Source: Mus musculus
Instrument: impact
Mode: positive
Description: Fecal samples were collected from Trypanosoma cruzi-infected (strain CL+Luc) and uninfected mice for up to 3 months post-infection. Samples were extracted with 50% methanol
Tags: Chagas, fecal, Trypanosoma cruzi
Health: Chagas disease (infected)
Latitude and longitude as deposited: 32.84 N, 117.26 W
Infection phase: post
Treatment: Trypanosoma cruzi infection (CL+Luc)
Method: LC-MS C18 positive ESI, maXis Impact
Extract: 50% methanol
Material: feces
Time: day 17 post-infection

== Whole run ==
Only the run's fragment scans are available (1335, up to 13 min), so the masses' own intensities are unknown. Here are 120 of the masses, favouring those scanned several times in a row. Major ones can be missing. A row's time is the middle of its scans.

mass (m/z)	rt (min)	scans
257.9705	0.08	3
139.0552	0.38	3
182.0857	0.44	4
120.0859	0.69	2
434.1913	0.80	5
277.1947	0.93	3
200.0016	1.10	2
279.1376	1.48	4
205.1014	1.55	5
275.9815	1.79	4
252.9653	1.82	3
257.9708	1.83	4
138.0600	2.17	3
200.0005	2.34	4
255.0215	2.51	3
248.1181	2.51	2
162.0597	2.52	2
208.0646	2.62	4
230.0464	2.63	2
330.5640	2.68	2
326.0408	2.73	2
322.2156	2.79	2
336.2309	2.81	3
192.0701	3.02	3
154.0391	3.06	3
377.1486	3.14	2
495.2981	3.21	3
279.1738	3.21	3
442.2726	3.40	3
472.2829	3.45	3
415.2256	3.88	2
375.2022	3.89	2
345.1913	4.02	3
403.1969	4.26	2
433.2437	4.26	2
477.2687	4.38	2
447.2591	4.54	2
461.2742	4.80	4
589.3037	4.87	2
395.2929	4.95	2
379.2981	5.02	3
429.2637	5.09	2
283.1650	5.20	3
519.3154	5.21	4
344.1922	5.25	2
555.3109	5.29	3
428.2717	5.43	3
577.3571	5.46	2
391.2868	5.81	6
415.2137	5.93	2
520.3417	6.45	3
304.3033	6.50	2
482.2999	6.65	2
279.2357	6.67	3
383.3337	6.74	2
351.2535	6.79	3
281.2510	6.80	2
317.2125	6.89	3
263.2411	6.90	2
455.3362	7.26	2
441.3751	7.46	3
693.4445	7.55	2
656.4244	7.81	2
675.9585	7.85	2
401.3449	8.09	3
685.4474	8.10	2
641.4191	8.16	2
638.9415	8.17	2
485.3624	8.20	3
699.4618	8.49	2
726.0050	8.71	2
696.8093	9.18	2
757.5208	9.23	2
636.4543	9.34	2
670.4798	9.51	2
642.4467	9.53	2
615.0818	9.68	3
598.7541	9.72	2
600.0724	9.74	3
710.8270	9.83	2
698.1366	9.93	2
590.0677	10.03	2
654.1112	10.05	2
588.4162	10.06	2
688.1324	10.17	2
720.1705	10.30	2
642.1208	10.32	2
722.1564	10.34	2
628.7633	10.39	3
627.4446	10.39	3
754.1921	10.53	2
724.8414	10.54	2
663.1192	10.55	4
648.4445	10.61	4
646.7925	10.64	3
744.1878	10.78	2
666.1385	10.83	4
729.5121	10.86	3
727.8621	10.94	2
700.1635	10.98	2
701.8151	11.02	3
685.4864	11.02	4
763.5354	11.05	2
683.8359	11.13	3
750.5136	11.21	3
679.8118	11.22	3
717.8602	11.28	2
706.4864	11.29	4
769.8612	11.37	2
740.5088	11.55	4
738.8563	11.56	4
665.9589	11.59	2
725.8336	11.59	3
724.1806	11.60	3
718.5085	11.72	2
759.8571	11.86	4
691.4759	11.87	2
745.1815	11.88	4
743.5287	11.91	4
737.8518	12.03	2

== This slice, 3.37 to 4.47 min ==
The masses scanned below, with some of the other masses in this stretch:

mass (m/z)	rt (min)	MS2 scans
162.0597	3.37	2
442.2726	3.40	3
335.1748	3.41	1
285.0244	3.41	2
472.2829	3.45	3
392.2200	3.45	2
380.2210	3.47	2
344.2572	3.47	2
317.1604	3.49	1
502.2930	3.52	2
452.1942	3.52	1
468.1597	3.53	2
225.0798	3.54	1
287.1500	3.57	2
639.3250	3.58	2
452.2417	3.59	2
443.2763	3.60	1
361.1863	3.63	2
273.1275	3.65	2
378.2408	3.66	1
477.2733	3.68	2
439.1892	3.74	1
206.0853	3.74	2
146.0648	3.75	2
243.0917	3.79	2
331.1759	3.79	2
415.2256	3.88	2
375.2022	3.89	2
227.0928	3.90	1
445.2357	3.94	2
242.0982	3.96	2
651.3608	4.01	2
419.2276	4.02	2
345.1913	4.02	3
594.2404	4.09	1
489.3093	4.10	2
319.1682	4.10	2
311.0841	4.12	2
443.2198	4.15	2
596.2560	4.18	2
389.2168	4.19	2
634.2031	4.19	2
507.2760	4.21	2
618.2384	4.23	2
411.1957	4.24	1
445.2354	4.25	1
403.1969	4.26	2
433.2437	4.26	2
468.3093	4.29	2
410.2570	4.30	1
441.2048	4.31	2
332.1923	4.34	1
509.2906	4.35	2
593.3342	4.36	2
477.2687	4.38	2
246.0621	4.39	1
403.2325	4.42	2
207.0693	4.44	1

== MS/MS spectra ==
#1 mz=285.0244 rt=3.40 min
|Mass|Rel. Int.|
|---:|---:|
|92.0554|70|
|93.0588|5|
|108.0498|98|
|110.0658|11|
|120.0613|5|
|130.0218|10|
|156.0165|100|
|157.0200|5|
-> [M+H]+ of C10H9ClN4O2S, probably Sulfachloropyridazine, Nc1ccc(S(=O)(=O)Nc2ccc(Cl)nn2)cc1. Some main peaks are unassigned, so the spectrum may be mixed.

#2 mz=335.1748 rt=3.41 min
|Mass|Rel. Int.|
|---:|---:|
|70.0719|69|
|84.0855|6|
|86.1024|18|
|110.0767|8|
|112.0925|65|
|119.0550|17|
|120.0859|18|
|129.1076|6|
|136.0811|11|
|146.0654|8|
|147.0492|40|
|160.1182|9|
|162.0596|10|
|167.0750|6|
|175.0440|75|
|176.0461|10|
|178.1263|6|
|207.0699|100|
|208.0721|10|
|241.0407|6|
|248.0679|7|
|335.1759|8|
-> Ion formula probably C16H23N4O4+. A better scan would help confirm this. Some main peaks are unassigned, so the spectrum may be mixed.

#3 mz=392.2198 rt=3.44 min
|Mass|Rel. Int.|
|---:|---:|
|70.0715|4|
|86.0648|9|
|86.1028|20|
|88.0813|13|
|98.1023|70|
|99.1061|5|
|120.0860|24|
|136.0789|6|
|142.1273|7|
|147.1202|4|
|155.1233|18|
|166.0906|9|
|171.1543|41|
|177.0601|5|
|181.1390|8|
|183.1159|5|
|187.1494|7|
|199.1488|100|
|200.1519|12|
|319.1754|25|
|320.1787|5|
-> Ion formula probably C20H30N3O5+. A better scan would help confirm this.

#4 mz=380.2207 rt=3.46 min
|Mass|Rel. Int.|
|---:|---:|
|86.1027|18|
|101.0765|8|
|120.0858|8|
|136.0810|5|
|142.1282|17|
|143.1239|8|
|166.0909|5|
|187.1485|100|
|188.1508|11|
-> C19H30N3O5+; most likely C19H29N3O5 as [M+H]+. No structure assigned. Confidence 0.92. Class: Polypeptides.
Ranked candidates for C19H29N3O5 [M+H]+: Thr-Leu-Phe, CC(C)CC(NC(=O)C(N)C(C)O)C(=O)NC(Cc1ccccc1)C(=O)O: 0.12; Thr-Ile-Phe, CCC(C)C(NC(=O)C(N)C(C)O)C(=O)NC(Cc1ccccc1)C(=O)O: 0.11; something else: 0.77
Annotated peaks: 187.1485 C14H19+

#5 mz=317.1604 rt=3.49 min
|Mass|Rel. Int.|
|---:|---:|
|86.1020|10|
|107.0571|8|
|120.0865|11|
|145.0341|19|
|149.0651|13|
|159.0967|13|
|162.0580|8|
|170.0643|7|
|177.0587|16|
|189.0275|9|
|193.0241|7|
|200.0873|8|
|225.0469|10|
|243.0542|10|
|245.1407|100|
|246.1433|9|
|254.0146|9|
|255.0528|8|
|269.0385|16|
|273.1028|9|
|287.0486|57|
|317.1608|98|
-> Ion formula probably C14H22N4NaO3+.

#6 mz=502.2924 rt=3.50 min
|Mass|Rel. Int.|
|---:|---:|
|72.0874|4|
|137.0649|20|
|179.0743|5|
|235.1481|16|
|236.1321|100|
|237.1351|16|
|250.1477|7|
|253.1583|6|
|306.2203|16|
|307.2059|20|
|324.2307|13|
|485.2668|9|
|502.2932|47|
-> Ion formula probably C27H40N3O6+. Confidence 0.60.
Ranked candidates for C27H39N3O6 [M+H]+: COc1cc(CCC(=O)NCCCN(CCCCN)C(=O)CCc2ccc(O)c(OC)c2)ccc1O (in silico): 0.09; COc1cc(CCC(=O)NCCCCNCCCNC(=O)CCc2ccc(O)c(OC)c2)ccc1O (in silico): 0.04; something else: 0.87
Annotated peaks: 235.1481 C18H19+; 306.2203 C17H28N3O2+; 324.2307 C17H30N3O3+; 485.2668 C27H37N2O6+ loss of NH3; 502.2932 C27H40N3O6+ precursor

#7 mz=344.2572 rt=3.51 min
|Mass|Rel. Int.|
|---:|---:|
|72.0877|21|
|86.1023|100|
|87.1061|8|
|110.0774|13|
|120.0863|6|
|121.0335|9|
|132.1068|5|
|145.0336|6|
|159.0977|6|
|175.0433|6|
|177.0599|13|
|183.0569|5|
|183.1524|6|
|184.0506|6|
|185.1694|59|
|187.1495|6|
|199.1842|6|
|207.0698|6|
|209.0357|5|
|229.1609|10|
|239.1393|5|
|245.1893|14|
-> C17H34N3O4+; most likely C17H33N3O4 as [M+H]+. No structure assigned. Some main peaks are unassigned, so the spectrum may be mixed.

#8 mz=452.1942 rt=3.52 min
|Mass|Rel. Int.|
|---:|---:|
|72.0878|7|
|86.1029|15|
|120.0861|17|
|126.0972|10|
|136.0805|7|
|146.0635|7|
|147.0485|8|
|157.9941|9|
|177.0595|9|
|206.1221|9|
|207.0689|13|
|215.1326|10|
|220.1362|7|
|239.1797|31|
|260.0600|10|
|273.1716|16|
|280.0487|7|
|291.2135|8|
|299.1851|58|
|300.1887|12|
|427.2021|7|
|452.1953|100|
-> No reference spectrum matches. No confident formula.

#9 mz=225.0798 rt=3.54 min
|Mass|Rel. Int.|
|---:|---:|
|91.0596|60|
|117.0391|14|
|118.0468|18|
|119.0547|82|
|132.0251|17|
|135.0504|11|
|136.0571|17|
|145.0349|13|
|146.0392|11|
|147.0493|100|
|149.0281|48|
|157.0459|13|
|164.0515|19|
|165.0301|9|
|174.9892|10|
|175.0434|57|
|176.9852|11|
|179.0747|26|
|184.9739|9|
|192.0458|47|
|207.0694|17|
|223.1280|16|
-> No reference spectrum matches. Ranked ion formulas (unconfirmed): C8H17O5S+, score 0.82. If right, neutral C8H16O5S, [M+H]+. If C8H17O5S+: assigned product ions: 207.0694 C8H15O4S+, 179.0747 C7H15O3S+, 175.0434 C7H11O3S+, 149.0281 C5H9O3S+, 147.0493 C6H11O2S+, 119.0547 C5H11OS+, 117.0391 C5H9OS+, 91.0596 C4H11S+. Mass differences fit H2O to 207.0694, CH2O2 to 179.0747.

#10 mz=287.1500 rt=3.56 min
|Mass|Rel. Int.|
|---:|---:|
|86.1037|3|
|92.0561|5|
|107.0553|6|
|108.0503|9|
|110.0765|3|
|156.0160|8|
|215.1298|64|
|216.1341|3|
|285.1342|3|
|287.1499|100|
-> C12H24NaO6+; most likely C12H24O6 as [M+Na]+. No structure assigned. Confidence 0.83. Class: Carboxylic acids and derivatives. A better scan would help confirm this.
Ranked candidates for C12H24O6 [M+Na]+: 3-[2-[2-(2-propoxyethoxy)ethoxy]ethoxy]propanoic acid, CCCOCCOCCOCCOCCC(=O)O: 0.39; something else: 0.61
Annotated peaks: 215.1298 C11H19O4+; 287.1499 C12H24NaO6+ precursor

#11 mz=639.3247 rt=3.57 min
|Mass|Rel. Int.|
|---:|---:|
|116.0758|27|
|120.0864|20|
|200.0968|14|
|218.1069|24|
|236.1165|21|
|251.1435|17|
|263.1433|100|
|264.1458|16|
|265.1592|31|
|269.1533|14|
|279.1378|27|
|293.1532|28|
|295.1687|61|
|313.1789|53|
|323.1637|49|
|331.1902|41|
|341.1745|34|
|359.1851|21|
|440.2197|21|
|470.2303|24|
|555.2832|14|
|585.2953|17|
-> Ion formula probably C30H47N4O11+. Confidence 0.64.
Ranked candidates for C30H46N4O11 [M+H]+: CC(C)CC(NC(=O)C(NCC(=O)C(O)C(O)C(O)CO)C(C)O)C(=O)NC(Cc1ccccc1)C(=O)N1CCCC1C(=O)O (in silico): 0.14; something else: 0.86
Annotated peaks: 251.1435 C18H19O+; 265.1592 C19H21O+; 585.2953 C30H41N4O8+ loss of 3 H2O

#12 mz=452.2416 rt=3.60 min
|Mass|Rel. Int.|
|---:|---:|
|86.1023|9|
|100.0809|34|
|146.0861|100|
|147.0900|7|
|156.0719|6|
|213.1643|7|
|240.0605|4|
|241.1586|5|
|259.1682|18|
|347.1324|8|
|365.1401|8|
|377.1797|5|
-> C22H34N3O7+; most likely C22H33N3O7 as [M+H]+. No structure assigned. Confidence 0.83. Class: Carboxylic acids and derivatives.
Annotated peaks: 213.1643 C16H21+; 259.1682 C12H23N2O4+

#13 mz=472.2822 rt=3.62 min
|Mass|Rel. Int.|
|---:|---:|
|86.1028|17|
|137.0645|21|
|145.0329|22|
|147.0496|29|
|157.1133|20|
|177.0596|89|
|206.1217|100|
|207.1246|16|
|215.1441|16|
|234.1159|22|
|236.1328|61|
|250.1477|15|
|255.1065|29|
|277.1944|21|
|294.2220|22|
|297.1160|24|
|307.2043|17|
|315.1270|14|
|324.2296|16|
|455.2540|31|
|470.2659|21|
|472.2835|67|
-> Ion formula probably C26H38N3O5+. A better scan would help confirm this. Confidence 0.67.
Ranked candidates for C26H37N3O5 [M+H]+: COc1cc(CCC(=O)NCCCCNCCCNC(=O)CCc2ccc(O)cc2)ccc1O (in silico): 0.11; something else: 0.89
Annotated peaks: 215.1441 C15H19O+; 297.1160 C18H17O4+; 307.2043 C17H27N2O3+; 315.1270 C18H19O5+; 324.2296 C17H30N3O3+; 455.2540 C26H35N2O5+ loss of NH3; 472.2835 C26H38N3O5+ precursor

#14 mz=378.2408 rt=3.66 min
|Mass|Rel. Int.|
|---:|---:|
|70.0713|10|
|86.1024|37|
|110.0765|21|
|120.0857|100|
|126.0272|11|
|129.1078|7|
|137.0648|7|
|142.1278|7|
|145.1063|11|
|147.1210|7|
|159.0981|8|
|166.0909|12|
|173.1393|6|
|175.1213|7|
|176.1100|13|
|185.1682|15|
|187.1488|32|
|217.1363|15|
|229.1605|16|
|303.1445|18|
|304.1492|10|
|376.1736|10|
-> Ion formula probably C20H32N3O4+. A better scan would help confirm this. Some main peaks are unassigned, so the spectrum may be mixed.

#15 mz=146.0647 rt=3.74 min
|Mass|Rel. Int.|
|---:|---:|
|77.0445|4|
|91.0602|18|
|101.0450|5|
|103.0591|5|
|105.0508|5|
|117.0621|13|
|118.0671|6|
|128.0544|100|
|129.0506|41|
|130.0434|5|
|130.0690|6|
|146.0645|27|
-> Ion formula probably C6H12NOS+. A better scan would help confirm this. Confidence 0.62.
Annotated peaks: 103.0591 C5H11S+ loss of HNCO; 128.0544 C6H10NS+ loss of H2O; 146.0645 C6H12NOS+ precursor

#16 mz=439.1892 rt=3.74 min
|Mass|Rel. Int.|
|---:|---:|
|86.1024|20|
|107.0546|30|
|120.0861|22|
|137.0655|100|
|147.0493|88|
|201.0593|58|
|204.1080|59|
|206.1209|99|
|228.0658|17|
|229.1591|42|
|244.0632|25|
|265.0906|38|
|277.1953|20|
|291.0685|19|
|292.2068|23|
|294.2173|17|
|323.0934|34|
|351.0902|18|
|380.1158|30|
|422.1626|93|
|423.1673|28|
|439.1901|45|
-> Ion formula probably C24H27N2O6+. A better scan would help confirm this.

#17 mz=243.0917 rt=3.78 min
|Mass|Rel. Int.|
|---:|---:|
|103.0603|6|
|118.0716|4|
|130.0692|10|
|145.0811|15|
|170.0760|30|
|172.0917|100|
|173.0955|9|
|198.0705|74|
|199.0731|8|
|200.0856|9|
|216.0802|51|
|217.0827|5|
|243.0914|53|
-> [M+H]+ of C12H10N4O2, probably lumichrome, Cc1cc2nc3[nH]c(=O)[nH]c(=O)c3nc2cc1C. Some main peaks are unassigned, so the spectrum may be mixed.

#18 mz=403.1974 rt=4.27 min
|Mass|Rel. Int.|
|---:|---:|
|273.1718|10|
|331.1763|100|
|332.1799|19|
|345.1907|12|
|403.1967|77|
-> C17H32NaO9+; most likely C17H32O9 as [M+Na]+. No structure assigned. Confidence 0.82. Class: Carboxylic acids and derivatives.
Ranked candidates for C17H32O9 [M+Na]+: C=CCOCCOCCOCCOCCOCCOCCOCC(=O)O: 0.21; C=COCCOCCOCCOCCOCCOCCOCCC(=O)O: 0.13; C=CC(=O)OCCOCCOCCOCCOCCOCCOCCO: 0.04; something else: 0.62
Annotated peaks: 273.1718 C14H25O5+; 403.1967 C17H32NaO9+ precursor

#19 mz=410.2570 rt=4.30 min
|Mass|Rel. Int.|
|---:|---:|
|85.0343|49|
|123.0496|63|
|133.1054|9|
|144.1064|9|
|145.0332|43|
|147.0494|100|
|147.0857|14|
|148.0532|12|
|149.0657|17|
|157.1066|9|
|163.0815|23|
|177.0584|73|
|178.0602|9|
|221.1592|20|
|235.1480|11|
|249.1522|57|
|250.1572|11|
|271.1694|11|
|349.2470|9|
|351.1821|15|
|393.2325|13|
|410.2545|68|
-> Ion formula probably C22H36NO6+. Some main peaks are unassigned, so the spectrum may be mixed.

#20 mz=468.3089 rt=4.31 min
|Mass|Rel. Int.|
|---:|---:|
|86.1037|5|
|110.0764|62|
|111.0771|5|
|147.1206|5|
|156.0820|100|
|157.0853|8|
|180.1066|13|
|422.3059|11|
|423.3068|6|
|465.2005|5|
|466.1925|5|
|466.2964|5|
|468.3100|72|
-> C24H42N3O6+; most likely C24H41N3O6 as [M+H]+. No structure assigned. A better scan would help confirm this. Confidence 0.74.
Annotated peaks: 156.0820 C11H10N+; 422.3059 C23H40N3O4+ loss of CH2O2; 468.3100 C24H42N3O6+ precursor

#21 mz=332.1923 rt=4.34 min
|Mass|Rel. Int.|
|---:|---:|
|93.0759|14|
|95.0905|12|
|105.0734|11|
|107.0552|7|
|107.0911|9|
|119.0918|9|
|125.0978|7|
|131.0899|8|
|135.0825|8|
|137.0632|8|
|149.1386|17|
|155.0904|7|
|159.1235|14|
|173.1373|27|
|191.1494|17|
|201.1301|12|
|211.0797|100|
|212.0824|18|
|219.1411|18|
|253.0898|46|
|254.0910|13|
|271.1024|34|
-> Ion formula probably C16H30NO4S+. A better scan would help confirm this. Some main peaks are unassigned, so the spectrum may be mixed.

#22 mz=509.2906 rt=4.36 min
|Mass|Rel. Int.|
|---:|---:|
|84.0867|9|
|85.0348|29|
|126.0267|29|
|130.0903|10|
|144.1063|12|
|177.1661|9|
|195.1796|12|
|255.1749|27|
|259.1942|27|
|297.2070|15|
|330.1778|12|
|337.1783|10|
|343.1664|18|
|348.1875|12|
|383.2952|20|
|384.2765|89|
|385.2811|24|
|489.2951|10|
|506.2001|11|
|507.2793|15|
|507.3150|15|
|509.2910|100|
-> C23H45N2O8S+; most likely C23H44N2O8S as [M+H]+. No structure assigned. Confidence 0.90. Class: Fatty Acyls.
Ranked candidates for C23H44N2O8S [M+H]+: C[N+](C)(C)CC(CC(=O)[O-])OC(=O)CCCCCCCCCCCCC(=O)NCCS(=O)(=O)O (in silico): 0.22; something else: 0.78
Annotated peaks: 177.1661 C13H21+; 255.1749 C18H23O+; 297.2070 C17H29O4+; 330.1778 C16H28NO4S+; 337.1783 C14H29N2O5S+; 348.1875 C16H30NO5S+; 383.2952 C21H39N2O4+; 384.2765 C21H38NO5+; 509.2910 C23H45N2O8S+ precursor

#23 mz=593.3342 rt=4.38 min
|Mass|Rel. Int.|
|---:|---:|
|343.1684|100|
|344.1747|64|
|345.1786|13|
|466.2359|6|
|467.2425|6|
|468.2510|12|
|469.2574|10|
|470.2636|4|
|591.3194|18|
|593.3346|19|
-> C33H45N4O6+; most likely C33H44N4O6 as [M+H]+. No structure assigned. Confidence 0.88. Class: Tetrapyrroles and derivatives.
Ranked candidates for C33H44N4O6 [M+H]+: CCC1=C(C)C(=O)NC1CC1=NC(=Cc2[nH]c(CC3NC(=O)C(CC)C3C)c(C)c2CCC(=O)O)C(CCC(=O)O)=C1C (in silico): 0.12; CCC=C(C)C(Cc1[nH]c(C=C2N=C(CC3NC(=O)C(C)=C3CC)C(C)=C2CCC(=O)O)c(CCC(=O)O)c1C)NC=O: 0.04; something else: 0.84
Annotated peaks: 466.2359 C26H32N3O5+; 467.2425 C28H35O6+; 468.2510 C26H34N3O5+; 469.2574 C28H37O6+; 593.3346 C33H45N4O6+ precursor

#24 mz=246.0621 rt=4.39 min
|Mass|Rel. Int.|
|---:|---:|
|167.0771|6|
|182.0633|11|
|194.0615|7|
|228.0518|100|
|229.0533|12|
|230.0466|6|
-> Ion formula probably C13H12NO2S+. A better scan would help confirm this.

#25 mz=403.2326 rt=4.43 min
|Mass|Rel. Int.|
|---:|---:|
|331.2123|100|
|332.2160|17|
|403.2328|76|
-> C18H36NaO8+; most likely C18H36O8 as [M+Na]+. No structure assigned. Confidence 0.85.

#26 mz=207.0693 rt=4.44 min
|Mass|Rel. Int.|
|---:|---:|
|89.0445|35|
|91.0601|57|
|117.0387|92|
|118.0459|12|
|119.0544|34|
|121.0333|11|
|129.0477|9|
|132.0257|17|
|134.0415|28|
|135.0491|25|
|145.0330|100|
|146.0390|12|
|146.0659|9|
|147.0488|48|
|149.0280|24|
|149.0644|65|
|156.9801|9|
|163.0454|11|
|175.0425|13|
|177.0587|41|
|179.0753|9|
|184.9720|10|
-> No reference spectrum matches. Ranked ion formulas (unconfirmed): C8H15O4S+, score 0.45. Mass differences fit CH2O to 177.0587, CH4O to 175.0425, C2H4O2 to 147.0488.

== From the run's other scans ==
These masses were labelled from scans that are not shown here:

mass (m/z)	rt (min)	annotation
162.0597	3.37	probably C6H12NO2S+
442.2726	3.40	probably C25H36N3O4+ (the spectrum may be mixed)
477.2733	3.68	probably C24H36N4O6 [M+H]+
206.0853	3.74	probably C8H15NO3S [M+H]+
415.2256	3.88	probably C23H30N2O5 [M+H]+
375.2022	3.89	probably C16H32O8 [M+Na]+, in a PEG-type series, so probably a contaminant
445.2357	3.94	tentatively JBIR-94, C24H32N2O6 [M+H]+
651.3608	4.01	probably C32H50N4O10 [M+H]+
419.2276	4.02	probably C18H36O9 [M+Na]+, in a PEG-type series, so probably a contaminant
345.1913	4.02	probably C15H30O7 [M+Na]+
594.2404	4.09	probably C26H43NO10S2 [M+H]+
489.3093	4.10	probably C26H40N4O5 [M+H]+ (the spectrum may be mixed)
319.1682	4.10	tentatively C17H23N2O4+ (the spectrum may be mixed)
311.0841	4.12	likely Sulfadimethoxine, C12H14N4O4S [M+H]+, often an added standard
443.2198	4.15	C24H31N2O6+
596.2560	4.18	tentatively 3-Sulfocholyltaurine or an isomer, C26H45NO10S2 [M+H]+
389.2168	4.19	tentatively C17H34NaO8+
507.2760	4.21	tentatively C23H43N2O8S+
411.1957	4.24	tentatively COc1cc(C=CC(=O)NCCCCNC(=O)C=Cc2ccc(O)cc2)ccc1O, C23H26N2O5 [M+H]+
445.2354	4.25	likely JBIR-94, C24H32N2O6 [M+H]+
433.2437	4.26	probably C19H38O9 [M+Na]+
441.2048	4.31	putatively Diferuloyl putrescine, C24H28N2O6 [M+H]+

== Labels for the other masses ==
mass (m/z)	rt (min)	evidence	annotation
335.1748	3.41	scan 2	tentatively C16H23N4O4+ (the spectrum may be mixed)
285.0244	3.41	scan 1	likely Sulfachloropyridazine, C10H9ClN4O2S [M+H]+ (the spectrum may be mixed), often an added standard
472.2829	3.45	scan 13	tentatively C26H38N3O5+
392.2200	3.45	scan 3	tentatively C20H30N3O5+
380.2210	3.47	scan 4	probably C19H29N3O5 [M+H]+
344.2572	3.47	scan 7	probably C17H33N3O4 [M+H]+ (the spectrum may be mixed)
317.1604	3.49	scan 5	tentatively C14H22N4NaO3+
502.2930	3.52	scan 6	tentatively C27H40N3O6+
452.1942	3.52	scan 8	unassigned
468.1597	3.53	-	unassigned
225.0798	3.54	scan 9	unassigned
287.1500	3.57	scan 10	probably C12H24O6 [M+Na]+, in a PEG-type series, so probably a contaminant
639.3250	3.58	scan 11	tentatively C30H47N4O11+
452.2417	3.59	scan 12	probably C22H33N3O7 [M+H]+
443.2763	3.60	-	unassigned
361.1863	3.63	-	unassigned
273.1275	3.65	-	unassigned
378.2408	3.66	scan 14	tentatively C20H32N3O4+ (the spectrum may be mixed)
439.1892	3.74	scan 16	tentatively C24H27N2O6+
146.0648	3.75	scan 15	tentatively C6H12NOS+
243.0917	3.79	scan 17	likely lumichrome, C12H10N4O2 [M+H]+ (the spectrum may be mixed)
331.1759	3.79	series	probably an ethoxylated polymer, in a series 44.026 Da apart in neutral mass
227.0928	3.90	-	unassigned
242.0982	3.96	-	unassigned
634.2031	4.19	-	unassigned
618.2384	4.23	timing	probably [M+Na]+ of the molecule that gives 596.2560 (tentatively 3-Sulfocholyltaurine or an isomer)
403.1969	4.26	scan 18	probably C17H32O9 [M+Na]+
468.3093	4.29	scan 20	probably C24H41N3O6 [M+H]+
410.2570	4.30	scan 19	tentatively C22H36NO6+ (the spectrum may be mixed)
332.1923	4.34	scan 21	tentatively C16H30NO4S+ (the spectrum may be mixed)
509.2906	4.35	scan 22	probably C23H44N2O8S [M+H]+
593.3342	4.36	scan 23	probably C33H44N4O6 [M+H]+
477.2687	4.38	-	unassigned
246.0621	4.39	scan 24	tentatively C13H12NO2S+
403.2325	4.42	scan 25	probably C18H36O8 [M+Na]+
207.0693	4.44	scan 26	unassigned

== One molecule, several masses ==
- At 4.18 min, 2 masses probably come from one molecule, tentatively 3-Sulfocholyltaurine or an isomer (C26H45NO10S2): 596.2560 [M+H]+ and 618.2384 [M+Na]+.